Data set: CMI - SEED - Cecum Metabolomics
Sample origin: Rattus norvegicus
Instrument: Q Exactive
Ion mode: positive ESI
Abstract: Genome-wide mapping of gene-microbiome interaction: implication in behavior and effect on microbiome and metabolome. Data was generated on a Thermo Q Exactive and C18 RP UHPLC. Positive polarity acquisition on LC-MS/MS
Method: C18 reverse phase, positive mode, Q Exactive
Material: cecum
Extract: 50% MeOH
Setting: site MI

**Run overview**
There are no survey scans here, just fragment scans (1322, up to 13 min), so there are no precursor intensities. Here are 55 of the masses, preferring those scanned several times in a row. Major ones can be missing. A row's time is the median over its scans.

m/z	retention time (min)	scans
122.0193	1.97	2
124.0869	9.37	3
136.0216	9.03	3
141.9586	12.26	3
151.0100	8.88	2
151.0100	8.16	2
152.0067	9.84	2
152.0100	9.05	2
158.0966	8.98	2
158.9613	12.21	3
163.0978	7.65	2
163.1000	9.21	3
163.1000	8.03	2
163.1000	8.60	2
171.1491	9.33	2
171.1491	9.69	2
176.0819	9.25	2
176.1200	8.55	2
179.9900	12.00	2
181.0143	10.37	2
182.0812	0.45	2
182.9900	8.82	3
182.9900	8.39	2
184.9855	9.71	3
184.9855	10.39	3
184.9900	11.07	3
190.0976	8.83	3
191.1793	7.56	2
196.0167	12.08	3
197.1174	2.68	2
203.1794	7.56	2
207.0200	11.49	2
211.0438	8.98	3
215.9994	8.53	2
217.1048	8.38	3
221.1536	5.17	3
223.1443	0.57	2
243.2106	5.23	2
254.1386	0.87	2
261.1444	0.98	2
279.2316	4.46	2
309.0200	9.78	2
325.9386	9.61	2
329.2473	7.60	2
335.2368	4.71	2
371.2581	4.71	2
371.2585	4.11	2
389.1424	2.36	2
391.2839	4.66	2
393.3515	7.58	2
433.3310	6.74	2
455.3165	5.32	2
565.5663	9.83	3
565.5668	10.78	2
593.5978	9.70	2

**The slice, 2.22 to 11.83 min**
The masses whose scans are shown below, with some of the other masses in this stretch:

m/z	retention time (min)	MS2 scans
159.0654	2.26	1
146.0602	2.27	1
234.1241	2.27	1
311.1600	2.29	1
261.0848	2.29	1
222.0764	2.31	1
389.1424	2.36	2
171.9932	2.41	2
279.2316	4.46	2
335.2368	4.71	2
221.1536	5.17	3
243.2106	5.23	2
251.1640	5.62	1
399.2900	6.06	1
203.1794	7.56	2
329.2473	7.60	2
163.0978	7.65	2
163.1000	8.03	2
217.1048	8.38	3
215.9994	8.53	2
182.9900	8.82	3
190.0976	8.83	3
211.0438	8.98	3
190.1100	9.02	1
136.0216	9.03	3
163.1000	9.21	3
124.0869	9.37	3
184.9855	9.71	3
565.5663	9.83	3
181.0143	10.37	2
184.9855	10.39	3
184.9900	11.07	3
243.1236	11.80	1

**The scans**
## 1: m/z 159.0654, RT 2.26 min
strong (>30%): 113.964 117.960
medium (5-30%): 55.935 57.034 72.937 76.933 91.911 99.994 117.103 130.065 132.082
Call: Reads as inorganic or metal-containing ion. A better scan would help confirm this.

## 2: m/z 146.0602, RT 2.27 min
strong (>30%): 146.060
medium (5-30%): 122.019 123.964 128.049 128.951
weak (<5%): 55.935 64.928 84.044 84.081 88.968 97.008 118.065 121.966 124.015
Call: The ion is C9H8NO+.

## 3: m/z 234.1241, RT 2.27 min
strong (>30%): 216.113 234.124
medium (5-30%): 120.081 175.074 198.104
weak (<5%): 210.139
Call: Ion C12H16N3O2+, likely [M+H]+ of C12H15N3O2; structure open.
Assigned peaks:
m/z 234.124 C12H16N3O2+ precursor
m/z 216.113 C12H14N3O+
m/z 175.074 C9H9N3O+•
m/z 120.081 C8H10N+

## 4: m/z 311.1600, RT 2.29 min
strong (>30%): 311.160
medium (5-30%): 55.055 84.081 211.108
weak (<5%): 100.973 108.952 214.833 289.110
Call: Ion C15H23N2O5+, likely [M+H]+ of C15H22N2O5; structure open. A better scan would help confirm this.
Assigned peaks:
m/z 311.160 C15H23N2O5+ precursor
m/z 211.108 C10H15N2O3+
m/z 84.081 C5H10N+
m/z 55.055 C4H7+

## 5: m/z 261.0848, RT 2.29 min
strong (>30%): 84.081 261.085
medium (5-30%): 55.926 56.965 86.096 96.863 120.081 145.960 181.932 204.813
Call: Fragments with one fitting formula: 120.081 C8H10N+, 86.096 C5H12N+, 84.081 C5H10N+. No confident formula. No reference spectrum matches.

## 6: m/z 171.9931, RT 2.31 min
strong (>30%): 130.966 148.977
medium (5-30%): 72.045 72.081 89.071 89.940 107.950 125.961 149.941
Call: Reads as inorganic or metal-containing ion.

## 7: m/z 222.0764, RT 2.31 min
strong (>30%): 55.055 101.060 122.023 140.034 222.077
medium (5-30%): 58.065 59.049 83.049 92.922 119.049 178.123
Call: Formula candidates: C11H12NO4+, score 0.88. Top candidate: [M+H]+ of C11H11NO4. If C11H12NO4+: peaks explained: 140.034 C6H6NO3+, 122.023 C6H4NO2+, 119.049 C8H7O+, 101.060 C5H9O2+, 83.049 C5H7O+, 59.049 C3H7O+, 58.065 C3H8N+, 55.055 C4H7+. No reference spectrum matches.

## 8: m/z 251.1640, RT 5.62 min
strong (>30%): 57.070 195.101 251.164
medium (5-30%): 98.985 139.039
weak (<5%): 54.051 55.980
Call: [M+H]+ of C15H22O3, probably 3,5-Di-Tert-Butyl-4-Hydroxybenzoic Acid, CC(C)(C)c1cc(C(=O)O)cc(C(C)(C)C)c1O. Likely class: Benzene and substituted derivatives.
Candidates for C15H22O3 [M+H]+, with the chance of each:
3,5-Di-Tert-Butyl-4-Hydroxybenzoic Acid, CC(C)(C)c1cc(C(=O)O)cc(C(C)(C)C)c1O 70%
not listed 30%
Assigned peaks:
m/z 251.164 C15H23O3+ precursor
m/z 195.101 C11H15O3+ (*c1cc(C(=O)O)cc(C(C)(C)C)c1O)
m/z 139.039 C7H7O3+
m/z 57.070 C4H9+ (*C(C)(C)C)

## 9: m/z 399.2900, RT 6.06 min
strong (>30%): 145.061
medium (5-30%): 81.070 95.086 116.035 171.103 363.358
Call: Fragments with one fitting formula: 145.061 C5H9N2O3+, 116.035 C4H6NO3+, 95.086 C7H11+, 81.070 C6H9+. No confident formula. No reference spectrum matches.

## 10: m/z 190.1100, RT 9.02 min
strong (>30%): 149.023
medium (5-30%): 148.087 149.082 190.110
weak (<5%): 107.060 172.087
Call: Fragments with one fitting formula: 149.082 C7H9N4+, 148.087 C8H10N3+. No confident formula. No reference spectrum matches.

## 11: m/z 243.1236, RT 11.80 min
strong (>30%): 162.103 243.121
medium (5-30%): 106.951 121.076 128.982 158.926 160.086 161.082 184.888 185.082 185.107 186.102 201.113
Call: Neutral losses: C2H2O to 201.113. Formula candidates: C13H15N4O+, score 0.70. Top candidate: [M+H]+ of C13H14N4O. If C13H15N4O+: fragment formulas: 201.113 C11H13N4+, 186.102 C11H12N3+, 185.107 C12H13N2+, 185.082 C10H9N4+, 162.103 C9H12N3+, 161.082 C8H9N4+, 160.086 C9H10N3+, 121.076 C7H9N2+. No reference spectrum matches.

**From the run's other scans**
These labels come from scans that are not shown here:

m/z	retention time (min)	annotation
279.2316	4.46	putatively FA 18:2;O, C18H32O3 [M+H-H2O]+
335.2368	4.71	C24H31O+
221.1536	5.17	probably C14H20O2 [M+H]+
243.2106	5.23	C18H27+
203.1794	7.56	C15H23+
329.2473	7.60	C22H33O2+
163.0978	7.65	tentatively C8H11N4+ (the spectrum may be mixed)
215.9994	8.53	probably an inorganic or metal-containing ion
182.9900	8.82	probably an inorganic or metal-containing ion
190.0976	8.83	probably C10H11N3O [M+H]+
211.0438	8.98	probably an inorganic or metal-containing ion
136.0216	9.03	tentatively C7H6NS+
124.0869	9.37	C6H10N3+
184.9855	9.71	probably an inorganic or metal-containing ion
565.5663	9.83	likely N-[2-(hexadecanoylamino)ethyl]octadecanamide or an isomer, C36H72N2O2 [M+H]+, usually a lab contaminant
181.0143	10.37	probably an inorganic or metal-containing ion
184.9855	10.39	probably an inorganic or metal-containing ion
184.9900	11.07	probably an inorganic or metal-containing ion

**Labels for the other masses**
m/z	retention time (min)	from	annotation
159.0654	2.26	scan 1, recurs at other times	probably an inorganic or metal-containing ion (perhaps background, or a peak's tail)
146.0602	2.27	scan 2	probably C9H8NO+
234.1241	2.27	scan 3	probably C12H15N3O2 [M+H]+
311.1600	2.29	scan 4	probably C15H22N2O5 [M+H]+
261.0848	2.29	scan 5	unassigned
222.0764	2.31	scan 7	unassigned
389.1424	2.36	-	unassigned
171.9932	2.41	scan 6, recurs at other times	probably an inorganic or metal-containing ion (perhaps background, or a peak's tail)
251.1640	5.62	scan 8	likely 3,5-Di-Tert-Butyl-4-Hydroxybenzoic Acid, C15H22O3 [M+H]+, usually a lab contaminant
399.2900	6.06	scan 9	unassigned
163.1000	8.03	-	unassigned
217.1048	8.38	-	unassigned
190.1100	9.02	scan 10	unassigned
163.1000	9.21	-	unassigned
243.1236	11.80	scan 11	unassigned